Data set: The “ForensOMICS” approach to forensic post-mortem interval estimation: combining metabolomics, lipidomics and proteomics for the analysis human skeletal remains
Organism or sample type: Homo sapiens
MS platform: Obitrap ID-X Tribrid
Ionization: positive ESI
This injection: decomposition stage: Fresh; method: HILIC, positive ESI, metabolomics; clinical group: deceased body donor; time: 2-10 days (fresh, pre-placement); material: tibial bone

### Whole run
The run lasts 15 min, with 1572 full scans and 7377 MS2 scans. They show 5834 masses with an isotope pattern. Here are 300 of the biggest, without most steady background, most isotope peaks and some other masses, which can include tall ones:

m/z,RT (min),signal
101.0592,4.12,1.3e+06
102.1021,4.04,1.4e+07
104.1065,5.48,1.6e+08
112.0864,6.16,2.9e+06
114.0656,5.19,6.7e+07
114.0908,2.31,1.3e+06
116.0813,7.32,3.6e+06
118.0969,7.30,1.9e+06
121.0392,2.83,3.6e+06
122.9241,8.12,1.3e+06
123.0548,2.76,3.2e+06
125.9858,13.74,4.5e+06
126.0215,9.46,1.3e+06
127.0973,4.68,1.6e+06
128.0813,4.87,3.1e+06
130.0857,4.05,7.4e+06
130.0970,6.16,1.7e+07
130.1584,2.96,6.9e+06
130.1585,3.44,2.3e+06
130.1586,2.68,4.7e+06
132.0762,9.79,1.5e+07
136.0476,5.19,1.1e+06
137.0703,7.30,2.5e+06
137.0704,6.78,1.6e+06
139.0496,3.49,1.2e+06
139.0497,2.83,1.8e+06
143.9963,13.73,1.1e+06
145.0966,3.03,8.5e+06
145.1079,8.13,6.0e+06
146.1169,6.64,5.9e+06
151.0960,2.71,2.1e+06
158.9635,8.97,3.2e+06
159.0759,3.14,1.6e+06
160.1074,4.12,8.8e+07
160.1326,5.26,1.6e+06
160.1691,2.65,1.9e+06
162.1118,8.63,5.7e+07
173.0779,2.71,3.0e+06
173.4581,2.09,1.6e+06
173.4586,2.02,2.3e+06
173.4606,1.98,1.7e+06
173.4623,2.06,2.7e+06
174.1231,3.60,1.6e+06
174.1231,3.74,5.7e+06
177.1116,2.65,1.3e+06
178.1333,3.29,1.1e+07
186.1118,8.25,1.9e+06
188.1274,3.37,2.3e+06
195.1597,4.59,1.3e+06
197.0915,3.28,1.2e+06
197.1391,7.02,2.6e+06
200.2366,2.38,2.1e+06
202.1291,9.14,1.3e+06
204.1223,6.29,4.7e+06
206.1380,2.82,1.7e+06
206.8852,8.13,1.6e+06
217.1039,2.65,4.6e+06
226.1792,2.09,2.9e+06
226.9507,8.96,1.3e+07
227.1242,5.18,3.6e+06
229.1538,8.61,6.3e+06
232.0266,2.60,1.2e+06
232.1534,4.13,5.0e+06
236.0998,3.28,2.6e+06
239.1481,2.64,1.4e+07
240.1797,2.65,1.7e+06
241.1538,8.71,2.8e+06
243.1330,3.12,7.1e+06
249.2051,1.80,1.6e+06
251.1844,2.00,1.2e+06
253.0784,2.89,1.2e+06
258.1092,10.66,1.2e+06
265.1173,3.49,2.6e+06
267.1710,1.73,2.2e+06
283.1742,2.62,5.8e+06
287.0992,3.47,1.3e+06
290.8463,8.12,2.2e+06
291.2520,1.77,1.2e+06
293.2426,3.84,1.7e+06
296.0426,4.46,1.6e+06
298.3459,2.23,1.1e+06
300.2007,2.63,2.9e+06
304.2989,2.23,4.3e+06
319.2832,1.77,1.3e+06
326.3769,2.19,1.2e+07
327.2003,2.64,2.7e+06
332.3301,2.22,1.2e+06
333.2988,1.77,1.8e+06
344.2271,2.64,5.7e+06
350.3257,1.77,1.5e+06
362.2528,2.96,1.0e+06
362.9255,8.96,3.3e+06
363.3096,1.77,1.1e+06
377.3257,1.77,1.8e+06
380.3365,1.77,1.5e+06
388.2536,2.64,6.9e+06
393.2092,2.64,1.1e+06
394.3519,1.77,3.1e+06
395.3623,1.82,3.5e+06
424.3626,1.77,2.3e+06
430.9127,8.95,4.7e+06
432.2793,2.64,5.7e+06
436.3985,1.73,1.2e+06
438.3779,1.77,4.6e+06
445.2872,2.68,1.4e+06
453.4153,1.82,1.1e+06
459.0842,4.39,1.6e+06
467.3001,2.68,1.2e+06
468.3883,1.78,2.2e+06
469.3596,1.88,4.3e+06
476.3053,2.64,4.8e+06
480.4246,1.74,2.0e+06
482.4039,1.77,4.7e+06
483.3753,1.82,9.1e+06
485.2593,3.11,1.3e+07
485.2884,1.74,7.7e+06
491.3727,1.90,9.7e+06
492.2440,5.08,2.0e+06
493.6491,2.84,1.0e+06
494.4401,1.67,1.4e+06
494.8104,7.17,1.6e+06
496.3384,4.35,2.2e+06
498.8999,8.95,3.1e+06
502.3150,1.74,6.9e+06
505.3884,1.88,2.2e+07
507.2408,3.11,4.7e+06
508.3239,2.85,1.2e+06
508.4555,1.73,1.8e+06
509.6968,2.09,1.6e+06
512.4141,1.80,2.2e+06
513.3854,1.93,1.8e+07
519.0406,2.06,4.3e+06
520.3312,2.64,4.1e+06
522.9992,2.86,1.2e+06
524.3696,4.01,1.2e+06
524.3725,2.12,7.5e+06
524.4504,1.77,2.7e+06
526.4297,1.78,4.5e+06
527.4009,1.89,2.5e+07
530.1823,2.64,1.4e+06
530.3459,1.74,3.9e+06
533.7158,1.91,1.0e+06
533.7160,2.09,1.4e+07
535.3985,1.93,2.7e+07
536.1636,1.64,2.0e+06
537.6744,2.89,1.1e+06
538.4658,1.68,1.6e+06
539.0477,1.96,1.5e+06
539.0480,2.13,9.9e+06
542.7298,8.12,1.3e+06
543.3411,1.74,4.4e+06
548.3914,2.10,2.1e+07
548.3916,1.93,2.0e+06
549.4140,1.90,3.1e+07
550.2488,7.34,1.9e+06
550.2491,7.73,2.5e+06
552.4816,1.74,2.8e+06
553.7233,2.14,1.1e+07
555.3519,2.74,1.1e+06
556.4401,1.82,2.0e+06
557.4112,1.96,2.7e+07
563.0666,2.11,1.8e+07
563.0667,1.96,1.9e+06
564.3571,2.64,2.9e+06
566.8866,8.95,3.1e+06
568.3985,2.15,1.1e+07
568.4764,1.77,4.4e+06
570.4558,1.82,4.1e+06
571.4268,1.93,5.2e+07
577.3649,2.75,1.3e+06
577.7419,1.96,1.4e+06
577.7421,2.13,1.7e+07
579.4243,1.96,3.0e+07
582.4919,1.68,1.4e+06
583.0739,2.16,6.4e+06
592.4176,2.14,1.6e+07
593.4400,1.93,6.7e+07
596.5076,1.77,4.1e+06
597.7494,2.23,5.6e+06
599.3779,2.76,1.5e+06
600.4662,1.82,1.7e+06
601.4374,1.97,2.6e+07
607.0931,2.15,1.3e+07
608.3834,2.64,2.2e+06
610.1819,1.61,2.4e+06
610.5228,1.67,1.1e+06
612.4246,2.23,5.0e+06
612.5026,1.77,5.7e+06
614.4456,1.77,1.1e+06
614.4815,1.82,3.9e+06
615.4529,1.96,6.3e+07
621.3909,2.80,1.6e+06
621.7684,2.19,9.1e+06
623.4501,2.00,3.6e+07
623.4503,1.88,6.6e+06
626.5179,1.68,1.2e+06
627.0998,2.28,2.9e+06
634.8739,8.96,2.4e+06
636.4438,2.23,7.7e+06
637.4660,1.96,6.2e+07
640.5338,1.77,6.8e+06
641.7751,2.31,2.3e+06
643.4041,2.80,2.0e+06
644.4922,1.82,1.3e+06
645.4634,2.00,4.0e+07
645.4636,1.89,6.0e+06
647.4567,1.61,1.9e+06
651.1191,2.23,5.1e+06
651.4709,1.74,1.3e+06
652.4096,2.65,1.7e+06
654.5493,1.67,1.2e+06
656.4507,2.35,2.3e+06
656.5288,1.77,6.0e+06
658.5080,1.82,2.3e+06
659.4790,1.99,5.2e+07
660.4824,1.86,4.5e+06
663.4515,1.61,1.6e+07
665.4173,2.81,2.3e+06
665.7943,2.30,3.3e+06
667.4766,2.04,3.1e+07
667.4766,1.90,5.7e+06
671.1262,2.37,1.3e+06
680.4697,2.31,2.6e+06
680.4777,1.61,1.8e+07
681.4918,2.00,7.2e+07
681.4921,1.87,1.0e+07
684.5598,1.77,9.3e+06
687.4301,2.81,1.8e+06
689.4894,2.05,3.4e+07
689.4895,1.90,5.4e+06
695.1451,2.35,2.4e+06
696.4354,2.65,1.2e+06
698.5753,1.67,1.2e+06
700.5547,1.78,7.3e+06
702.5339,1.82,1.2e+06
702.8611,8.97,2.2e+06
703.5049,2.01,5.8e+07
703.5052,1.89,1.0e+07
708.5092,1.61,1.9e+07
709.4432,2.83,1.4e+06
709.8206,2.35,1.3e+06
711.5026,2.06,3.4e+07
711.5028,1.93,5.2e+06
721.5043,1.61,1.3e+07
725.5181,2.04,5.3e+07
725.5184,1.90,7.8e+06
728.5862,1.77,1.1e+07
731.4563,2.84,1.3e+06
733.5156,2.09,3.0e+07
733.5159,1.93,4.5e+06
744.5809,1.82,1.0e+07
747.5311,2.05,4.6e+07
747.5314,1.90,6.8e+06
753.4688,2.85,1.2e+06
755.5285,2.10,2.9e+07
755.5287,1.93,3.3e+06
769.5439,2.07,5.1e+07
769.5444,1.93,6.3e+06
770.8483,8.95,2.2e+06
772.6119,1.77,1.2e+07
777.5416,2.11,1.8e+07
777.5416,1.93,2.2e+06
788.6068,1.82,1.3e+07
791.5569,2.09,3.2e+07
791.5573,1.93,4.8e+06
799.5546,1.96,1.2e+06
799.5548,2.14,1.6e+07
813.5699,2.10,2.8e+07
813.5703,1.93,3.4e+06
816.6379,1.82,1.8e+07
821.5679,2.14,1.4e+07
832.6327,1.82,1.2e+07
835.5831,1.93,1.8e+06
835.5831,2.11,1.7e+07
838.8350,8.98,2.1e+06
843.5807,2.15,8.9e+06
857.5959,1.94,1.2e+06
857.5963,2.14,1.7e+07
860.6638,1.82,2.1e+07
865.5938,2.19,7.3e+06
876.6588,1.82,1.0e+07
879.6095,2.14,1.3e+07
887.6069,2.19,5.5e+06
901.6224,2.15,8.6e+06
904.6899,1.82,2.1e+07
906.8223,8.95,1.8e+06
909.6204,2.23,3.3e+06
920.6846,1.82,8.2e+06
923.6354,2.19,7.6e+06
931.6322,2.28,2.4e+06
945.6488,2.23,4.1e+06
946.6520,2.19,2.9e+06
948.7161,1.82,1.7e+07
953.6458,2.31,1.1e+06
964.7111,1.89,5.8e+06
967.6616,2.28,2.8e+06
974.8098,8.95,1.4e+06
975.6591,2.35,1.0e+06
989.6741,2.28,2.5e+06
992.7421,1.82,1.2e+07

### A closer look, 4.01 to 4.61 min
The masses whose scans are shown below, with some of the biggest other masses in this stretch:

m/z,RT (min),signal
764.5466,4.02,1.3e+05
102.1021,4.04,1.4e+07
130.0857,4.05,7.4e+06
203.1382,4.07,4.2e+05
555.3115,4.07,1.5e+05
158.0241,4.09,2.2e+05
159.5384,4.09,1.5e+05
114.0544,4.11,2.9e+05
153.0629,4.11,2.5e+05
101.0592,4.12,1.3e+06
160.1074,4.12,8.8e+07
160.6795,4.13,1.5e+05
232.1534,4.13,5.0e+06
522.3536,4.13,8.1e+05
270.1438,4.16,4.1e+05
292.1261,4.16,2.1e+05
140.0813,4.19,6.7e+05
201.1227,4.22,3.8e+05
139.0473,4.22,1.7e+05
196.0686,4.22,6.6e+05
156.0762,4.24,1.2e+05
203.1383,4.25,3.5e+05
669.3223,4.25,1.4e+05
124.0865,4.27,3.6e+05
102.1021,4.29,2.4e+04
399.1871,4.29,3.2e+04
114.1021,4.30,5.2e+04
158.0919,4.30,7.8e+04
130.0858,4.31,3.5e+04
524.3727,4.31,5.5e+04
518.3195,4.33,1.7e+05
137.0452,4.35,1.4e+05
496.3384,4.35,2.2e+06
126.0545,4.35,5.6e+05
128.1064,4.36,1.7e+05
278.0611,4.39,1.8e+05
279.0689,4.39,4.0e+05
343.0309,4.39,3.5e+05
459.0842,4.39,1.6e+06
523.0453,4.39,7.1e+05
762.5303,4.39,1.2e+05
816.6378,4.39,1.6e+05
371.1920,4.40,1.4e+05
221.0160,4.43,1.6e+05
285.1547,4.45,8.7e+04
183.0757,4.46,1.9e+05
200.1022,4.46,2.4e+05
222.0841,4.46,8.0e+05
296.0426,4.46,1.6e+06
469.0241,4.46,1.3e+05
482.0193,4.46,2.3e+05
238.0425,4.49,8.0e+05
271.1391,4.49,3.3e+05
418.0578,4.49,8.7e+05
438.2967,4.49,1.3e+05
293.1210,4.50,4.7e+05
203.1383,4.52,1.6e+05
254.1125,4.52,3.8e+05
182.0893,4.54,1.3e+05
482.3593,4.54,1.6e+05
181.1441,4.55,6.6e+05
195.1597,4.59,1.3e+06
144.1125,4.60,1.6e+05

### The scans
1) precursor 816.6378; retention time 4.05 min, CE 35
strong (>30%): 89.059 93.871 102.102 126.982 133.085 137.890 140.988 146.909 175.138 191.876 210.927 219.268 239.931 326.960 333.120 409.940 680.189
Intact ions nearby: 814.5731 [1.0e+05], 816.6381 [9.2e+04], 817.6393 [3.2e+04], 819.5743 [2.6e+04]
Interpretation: Best ion formula, uncertain: C42H90NO13+. Some main peaks are unassigned, so the spectrum may be mixed.

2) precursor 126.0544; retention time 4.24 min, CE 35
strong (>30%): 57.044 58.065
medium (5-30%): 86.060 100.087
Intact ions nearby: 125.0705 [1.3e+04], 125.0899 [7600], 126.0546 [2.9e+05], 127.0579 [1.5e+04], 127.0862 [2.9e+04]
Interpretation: C6H8NO2+; most likely C6H7NO2 as [M+H]+. No structure assigned.
Structure candidates for C6H7NO2 [M+H]+, most likely first: 0.27 N-Ethylmaleimide, CCN1C(=O)C=CC1=O; 0.73 not listed

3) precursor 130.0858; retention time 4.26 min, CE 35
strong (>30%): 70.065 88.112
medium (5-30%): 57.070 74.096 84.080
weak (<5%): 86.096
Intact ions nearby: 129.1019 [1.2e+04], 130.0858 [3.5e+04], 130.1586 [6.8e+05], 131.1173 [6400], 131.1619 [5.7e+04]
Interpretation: C6H12NO2+; most likely C6H11NO2 as [M+H]+. No structure assigned. The spectrum may be mixed.

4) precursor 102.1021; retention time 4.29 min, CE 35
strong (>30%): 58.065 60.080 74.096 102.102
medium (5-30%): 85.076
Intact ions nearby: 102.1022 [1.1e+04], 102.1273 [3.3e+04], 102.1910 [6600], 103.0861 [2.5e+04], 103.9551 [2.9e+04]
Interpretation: C4H12N3+; most likely C4H11N3 as [M+H]+. No structure assigned. Class: Organonitrogen compounds. The spectrum may be mixed.
Structure candidates for C4H11N3 [M+H]+, most likely first: 0.08 2-propylguanidine, CCCN=C(N)N; 0.04 N-amino-N'-propylmethanimidamide, CCCN=CNN; 0.88 not listed
Annotated peaks: 102.102 C4H12N3+ precursor; 85.076 C4H9N2+ loss of NH3; 60.080 C3H10N+ loss of CH2N2; 58.065 C3H8N+ loss of CH4N2

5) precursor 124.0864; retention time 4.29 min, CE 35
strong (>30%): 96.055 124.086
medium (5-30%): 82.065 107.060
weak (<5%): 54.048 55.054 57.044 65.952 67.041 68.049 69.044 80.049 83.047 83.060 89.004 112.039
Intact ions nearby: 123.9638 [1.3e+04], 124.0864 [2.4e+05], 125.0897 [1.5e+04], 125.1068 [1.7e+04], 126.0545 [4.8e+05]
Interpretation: The ion is C6H10N3+.
Annotated peaks: 124.086 C6H10N3+ precursor; 107.060 C6H7N2+ loss of NH3; 96.055 C4H6N3+ loss of C2H4; 82.065 C5H8N+ loss of CH2N2; 80.049 C5H6N+ loss of CH4N2; 68.049 C4H6N+ loss of C2H4N2; 57.044 C2H5N2+ loss of C4H5N

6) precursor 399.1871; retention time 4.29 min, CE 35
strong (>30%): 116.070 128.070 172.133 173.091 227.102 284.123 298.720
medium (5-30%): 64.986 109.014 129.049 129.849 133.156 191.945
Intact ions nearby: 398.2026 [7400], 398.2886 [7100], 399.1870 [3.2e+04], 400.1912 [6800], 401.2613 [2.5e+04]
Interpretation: C17H27N4O7+; most likely C17H26N4O7 as [M+H]+. No structure assigned. Class: Polypeptides. A better scan would help confirm this.
Annotated peaks: 284.123 C12H18N3O5+ loss of C5H9NO2; 227.102 C10H15N2O4+ loss of C7H12N2O3; 173.091 C7H13N2O3+; 128.070 C6H10NO2+; 116.070 C5H10NO2+

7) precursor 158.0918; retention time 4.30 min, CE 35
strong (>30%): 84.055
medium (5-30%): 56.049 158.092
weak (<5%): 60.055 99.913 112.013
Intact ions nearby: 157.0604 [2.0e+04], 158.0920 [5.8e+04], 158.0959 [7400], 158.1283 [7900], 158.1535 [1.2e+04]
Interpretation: The ion is C6H12N3O2+.
Annotated peaks: 158.092 C6H12N3O2+ precursor; 84.055 C3H6N3+ loss of C3H6O2; 56.049 C3H6N+ loss of C3H6N2O2

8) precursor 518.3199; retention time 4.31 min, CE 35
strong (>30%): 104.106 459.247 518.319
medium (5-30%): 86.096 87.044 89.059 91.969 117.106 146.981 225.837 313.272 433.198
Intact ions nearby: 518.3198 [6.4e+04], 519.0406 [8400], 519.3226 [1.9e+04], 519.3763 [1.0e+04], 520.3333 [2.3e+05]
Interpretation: Lipid LPC 16:0 (C24H50NO7P, [M+Na]+), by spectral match. Belongs to lysophosphatidylcholine.
Annotated peaks: 518.319 C24H50NNaO7P+ precursor; 459.247 C21H41NaO7P+ loss of C3H9N; 313.272 C19H37O3+; 146.981 C2H5NaO4P+; 104.106 C5H14NO+; 86.096 C5H12N+

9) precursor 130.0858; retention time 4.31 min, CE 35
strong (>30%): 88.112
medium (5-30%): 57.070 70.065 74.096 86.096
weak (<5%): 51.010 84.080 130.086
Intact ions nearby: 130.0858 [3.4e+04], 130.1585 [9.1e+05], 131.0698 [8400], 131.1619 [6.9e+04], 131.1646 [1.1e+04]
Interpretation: C6H12NO2+; most likely C6H11NO2 as [M+H]+. No structure assigned. The spectrum may be mixed.

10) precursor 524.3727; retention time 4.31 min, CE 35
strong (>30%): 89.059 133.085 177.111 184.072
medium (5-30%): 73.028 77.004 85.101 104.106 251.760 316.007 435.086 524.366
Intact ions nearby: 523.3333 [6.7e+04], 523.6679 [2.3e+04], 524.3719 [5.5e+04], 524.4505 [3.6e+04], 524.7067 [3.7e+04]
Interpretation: Not annotated. The spectrum may be mixed.

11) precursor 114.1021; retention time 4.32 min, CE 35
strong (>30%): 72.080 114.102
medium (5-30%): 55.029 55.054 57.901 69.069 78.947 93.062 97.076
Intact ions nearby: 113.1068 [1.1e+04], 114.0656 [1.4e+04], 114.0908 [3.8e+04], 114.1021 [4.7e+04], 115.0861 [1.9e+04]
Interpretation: C5H12N3+; most likely C5H11N3 as [M+H]+. No structure assigned.
Structure candidates for C5H11N3 [M+H]+, most likely first: 0.05 2-but-3-enylguanidine, C=CCCN=C(N)N; 0.05 pyrrolidine-1-carboximidamide, N=C(N)N1CCCC1; 0.03 4,5,6,7-tetrahydro-1H-1,3-diazepin-2-amine, NC1=NCCCCN1; 0.87 not listed
Annotated peaks: 114.102 C5H12N3+ precursor; 97.076 C5H9N2+ loss of NH3; 72.080 C4H10N+ loss of CH2N2; 55.054 C4H7+ loss of CH5N3; 55.029 C2H3N2+ loss of C3H9N

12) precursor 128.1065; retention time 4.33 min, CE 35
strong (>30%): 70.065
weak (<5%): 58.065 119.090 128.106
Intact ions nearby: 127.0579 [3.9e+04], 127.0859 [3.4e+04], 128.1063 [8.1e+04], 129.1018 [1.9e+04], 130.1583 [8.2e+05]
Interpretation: The ion is C7H14NO+.
Structure candidates for C7H13NO [M+H]+, most likely first: 0.26 4-(azetidin-1-yl)butan-2-one, CC(=O)CCN1CCC1; 0.74 not listed
Annotated peaks: 128.106 C7H14NO+ precursor; 70.065 C4H8N+ loss of C3H6O

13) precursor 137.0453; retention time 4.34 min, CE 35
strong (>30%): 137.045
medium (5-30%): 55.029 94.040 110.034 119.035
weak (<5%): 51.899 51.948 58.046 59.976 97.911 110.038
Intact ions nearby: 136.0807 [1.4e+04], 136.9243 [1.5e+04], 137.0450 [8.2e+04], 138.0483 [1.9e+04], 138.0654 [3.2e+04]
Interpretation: Precursor loses H2O to 119.035, HCN to 110.034, HNCO to 94.040. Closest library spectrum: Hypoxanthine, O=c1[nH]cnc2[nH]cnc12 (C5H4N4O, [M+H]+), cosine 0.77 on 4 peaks; too weak to name it.

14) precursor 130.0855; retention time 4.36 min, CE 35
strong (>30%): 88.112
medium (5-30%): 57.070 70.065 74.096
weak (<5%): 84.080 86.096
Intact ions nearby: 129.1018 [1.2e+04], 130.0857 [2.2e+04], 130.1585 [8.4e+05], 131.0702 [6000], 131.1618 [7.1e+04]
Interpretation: C6H12NO2+; most likely C6H11NO2 as [M+H]+. No structure assigned. The spectrum may be mixed.

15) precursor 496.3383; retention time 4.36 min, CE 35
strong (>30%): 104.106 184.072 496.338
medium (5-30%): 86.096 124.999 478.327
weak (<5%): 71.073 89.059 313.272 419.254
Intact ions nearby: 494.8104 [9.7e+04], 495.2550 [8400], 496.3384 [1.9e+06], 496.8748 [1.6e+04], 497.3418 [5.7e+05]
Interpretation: Appears at about the same time as scan 8, and the two masses fit one molecule, C24H50NO7P, as [M+Na]+ there and [M+H]+ here. [M+H]+ of LPC 16:0, C24H50NO7P (rule-based lipid annotation).
Annotated peaks: 496.338 C24H51NO7P+ precursor; 478.327 C24H49NO6P+ loss of H2O; 184.072 C5H15NO4P+; 124.999 C2H6O4P+; 104.106 C5H14NO+; 86.096 C5H12N+

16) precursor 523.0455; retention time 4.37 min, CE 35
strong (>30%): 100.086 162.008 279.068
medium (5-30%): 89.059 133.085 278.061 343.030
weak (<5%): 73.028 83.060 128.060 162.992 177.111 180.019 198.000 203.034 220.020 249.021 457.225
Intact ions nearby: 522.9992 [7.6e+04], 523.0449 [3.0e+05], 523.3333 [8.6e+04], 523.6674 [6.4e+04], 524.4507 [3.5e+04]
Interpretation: Candidate ion formulas, none certain: C12H21N4O15P2+, score 0.58. The first would be C12H20N4O15P2 as [M+H]+. Assuming C12H21N4O15P2+: assigned product ions: 279.068 C4H16N4O8P+, 278.061 C8H12N3O8+, 133.085 C6H13O3+, 100.086 C4H10N3+, 89.059 C4H9O2+.

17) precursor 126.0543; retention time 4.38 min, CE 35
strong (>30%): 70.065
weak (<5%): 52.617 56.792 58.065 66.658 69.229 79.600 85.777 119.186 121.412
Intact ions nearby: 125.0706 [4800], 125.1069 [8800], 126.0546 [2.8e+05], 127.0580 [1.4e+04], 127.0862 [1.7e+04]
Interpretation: The ion is C6H8NO2+.
Annotated peaks: 70.065 C4H8N+ loss of C2O2

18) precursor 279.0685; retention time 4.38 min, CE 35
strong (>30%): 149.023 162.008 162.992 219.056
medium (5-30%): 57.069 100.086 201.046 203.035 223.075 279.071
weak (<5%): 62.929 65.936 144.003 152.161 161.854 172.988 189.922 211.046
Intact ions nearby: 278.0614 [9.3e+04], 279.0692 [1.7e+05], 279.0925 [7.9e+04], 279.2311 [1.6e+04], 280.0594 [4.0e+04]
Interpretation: No confident match or formula.

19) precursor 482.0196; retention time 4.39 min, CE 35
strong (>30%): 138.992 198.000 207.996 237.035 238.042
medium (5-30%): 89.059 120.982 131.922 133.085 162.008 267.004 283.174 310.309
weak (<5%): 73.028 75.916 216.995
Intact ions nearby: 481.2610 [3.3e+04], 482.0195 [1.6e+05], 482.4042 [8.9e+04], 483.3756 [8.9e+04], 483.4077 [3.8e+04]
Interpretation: Unknown.

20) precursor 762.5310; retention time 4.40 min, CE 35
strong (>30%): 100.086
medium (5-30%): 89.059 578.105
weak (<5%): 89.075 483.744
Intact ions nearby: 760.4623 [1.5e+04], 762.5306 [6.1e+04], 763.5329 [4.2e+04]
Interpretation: No annotation.

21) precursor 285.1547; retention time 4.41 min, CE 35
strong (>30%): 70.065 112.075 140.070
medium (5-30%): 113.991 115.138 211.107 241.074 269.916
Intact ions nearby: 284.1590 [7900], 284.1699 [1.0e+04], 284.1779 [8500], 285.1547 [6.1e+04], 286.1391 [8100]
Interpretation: C12H21N4O4+; most likely C12H20N4O4 as [M+H]+. No structure assigned.
Structure candidates for C12H20N4O4 [M+H]+, most likely first: 0.23 CC(=O)N1CCCC1C(=O)NC(C)C(=O)NCC(N)=O (in silico); 0.77 not listed
Annotated peaks: 211.107 C10H15N2O3+ loss of C2H6N2O; 140.070 C7H10NO2+ loss of C5H11N3O2; 112.075 C6H10NO+ loss of C6H11N3O3; 70.065 C4H8N+

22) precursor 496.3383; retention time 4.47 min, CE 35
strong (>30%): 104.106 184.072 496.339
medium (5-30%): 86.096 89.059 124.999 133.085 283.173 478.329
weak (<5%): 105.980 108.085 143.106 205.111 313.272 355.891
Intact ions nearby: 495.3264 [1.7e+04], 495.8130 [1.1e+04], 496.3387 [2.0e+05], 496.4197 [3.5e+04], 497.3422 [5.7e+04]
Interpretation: Comes out with scan 8, and together they fit one molecule, C24H50NO7P, as [M+Na]+ there and [M+H]+ here. Fragments are those of a lysophosphatidylcholine. Mass fits LPC 16:0, C24H50NO7P, as [M+H]+.
Annotated peaks: 496.339 C24H51NO7P+ precursor; 184.072 C5H15NO4P+; 124.999 C2H6O4P+; 104.106 C5H14NO+; 86.096 C5H12N+

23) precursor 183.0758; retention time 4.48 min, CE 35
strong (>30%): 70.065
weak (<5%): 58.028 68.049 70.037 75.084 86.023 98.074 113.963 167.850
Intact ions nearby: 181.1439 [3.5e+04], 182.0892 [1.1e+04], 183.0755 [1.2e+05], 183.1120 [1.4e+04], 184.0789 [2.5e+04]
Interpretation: C8H11N2O3+; most likely C8H10N2O3 as [M+H]+. No structure assigned.
Structure candidates for C8H10N2O3 [M+H]+, most likely first: 0.25 2-[(2S)-pyrrolidin-2-yl]-1,3-oxazole-4-carboxylic acid, O=C(O)c1coc(C2CCCN2)n1; 0.75 not listed
Annotated peaks: 70.065 C4H8N+ loss of C4H3NO3

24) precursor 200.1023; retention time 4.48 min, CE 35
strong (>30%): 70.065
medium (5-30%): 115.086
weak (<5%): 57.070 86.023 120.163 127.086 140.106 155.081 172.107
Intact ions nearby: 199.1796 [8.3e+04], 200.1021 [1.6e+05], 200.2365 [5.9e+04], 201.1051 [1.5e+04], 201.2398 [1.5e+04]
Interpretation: Comes out with scan 23, and the two masses fit one molecule, C8H10N2O3, as [M+H]+ there and [M+NH4]+ here. The ion is then C8H14N3O3+.
Structure candidates for C8H13N3O3 [M+H]+, most likely first: 0.42 1-(2-formamidoacetyl)pyrrolidine-2-carboxamide, NC(=O)C1CCCN1C(=O)CNC=O; 0.58 not listed
Annotated peaks: 127.086 C6H11N2O+ loss of C2H3NO2; 115.086 C5H11N2O+ loss of C3H3NO2; 70.065 C4H8N+ loss of C4H6N2O3

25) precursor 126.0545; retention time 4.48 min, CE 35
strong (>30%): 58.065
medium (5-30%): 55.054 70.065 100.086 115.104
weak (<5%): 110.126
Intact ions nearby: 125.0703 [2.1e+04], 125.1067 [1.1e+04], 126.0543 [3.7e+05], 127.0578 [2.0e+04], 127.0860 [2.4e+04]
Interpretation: The ion is C6H8NO2+.
Annotated peaks: 70.065 C4H8N+ loss of C2O2; 55.054 C4H7+ loss of C2HNO2

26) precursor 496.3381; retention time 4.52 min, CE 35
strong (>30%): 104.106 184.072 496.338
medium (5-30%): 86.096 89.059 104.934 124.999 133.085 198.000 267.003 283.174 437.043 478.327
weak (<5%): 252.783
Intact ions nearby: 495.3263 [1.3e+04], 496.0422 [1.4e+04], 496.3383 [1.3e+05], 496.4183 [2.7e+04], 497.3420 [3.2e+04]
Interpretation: This mass peaks at the same time as that of scan 8, and together they fit one molecule, C24H50NO7P, as [M+Na]+ there and [M+H]+ here. lysophosphatidylcholine; LPC 16:0; C24H50NO7P; [M+H]+.
Annotated peaks: 496.338 C24H51NO7P+ precursor; 478.327 C24H49NO6P+ loss of H2O; 184.072 C5H15NO4P+; 124.999 C2H6O4P+; 104.106 C5H14NO+; 86.096 C5H12N+

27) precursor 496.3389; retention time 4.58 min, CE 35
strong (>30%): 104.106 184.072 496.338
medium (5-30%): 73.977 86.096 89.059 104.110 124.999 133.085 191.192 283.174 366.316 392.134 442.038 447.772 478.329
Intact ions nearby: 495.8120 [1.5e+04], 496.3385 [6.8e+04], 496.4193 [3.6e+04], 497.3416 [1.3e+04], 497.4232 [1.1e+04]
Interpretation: This mass peaks at the same time as that of scan 8, and the two masses fit one molecule, C24H50NO7P, as [M+Na]+ there and [M+H]+ here. Fragments are those of a lysophosphatidylcholine. Mass fits LPC 16:0, C24H50NO7P, as [M+H]+.
Annotated peaks: 496.338 C24H51NO7P+ precursor; 184.072 C5H15NO4P+; 124.999 C2H6O4P+; 104.106 C5H14NO+; 86.096 C5H12N+

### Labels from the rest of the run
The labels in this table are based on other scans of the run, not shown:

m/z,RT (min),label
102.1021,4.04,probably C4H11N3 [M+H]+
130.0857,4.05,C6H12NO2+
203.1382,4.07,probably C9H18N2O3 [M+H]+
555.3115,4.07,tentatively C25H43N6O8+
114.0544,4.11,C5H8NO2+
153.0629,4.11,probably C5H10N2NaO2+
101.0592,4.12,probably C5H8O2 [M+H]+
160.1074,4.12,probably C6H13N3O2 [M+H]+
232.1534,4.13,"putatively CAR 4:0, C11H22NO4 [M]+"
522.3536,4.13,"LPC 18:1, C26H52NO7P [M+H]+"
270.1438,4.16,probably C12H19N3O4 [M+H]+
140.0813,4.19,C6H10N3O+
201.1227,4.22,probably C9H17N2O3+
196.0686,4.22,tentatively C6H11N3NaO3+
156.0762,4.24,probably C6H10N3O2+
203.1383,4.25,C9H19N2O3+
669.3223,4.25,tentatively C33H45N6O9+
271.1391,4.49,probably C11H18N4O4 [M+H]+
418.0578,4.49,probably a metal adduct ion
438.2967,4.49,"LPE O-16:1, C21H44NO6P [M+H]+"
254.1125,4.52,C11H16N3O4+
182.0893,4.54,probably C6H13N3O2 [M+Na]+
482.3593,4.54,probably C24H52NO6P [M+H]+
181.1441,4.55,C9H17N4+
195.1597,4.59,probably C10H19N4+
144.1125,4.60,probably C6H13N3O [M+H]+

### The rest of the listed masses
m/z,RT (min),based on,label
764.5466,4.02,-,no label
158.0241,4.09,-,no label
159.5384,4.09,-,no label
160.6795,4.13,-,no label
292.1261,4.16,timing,probably [M+Na]+ of the molecule that gives 270.1438 (C12H19N3O4)
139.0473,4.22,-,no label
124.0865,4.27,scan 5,C6H10N3+
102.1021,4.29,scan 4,probably C4H11N3 [M+H]+ (the spectrum may be mixed)
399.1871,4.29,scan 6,probably C17H26N4O7 [M+H]+
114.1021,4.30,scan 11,probably C5H11N3 [M+H]+
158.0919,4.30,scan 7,C6H12N3O2+
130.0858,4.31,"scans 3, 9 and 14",probably C6H11NO2 [M+H]+ (the spectrum may be mixed)
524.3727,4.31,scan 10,no label
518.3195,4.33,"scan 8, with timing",probably [M+Na]+ of the molecule that gives 496.3384 (LPC 16:0)
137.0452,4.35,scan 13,no label
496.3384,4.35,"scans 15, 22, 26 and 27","LPC 16:0, C24H50NO7P [M+H]+"
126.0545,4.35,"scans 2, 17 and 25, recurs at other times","probably C6H7NO2 [M+H]+ (perhaps background, or a peak's tail)"
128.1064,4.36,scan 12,C7H14NO+
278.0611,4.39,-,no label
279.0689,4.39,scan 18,no label
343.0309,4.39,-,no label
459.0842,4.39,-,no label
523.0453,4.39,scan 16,no label
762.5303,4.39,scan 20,no label
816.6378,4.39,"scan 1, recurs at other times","tentatively C42H90NO13+ (the spectrum may be mixed) (perhaps background, or a peak's tail)"
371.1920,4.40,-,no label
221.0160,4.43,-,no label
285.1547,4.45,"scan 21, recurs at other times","probably C12H20N4O4 [M+H]+ (perhaps background, or a peak's tail)"
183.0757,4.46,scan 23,probably C8H10N2O3 [M+H]+
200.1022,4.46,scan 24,probably C8H13N3O3 [M+H]+
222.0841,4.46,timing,probably [M+Na]+ of the molecule that gives 200.1022 (C8H13N3O3)
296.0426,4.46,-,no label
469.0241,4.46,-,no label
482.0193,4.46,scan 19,no label
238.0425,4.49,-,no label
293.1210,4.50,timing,probably [M+Na]+ of the molecule that gives 271.1391 (C11H18N4O4)
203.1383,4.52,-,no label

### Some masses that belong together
- At 4.16 min, 2 masses probably come from one molecule, C12H19N3O4: 270.1438 [M+H]+ and 292.1261 [M+Na]+.
- At 4.35 min, 2 masses probably come from one molecule, LPC 16:0 (C24H50NO7P): 496.3384 [M+H]+ and 518.3195 [M+Na]+.
- At 4.46 min, 2 masses probably come from one molecule, C8H13N3O3: 200.1022 [M+H]+ and 222.0841 [M+Na]+.
- At 4.49 min, 2 masses probably come from one molecule, C11H18N4O4: 271.1391 [M+H]+ and 293.1210 [M+Na]+.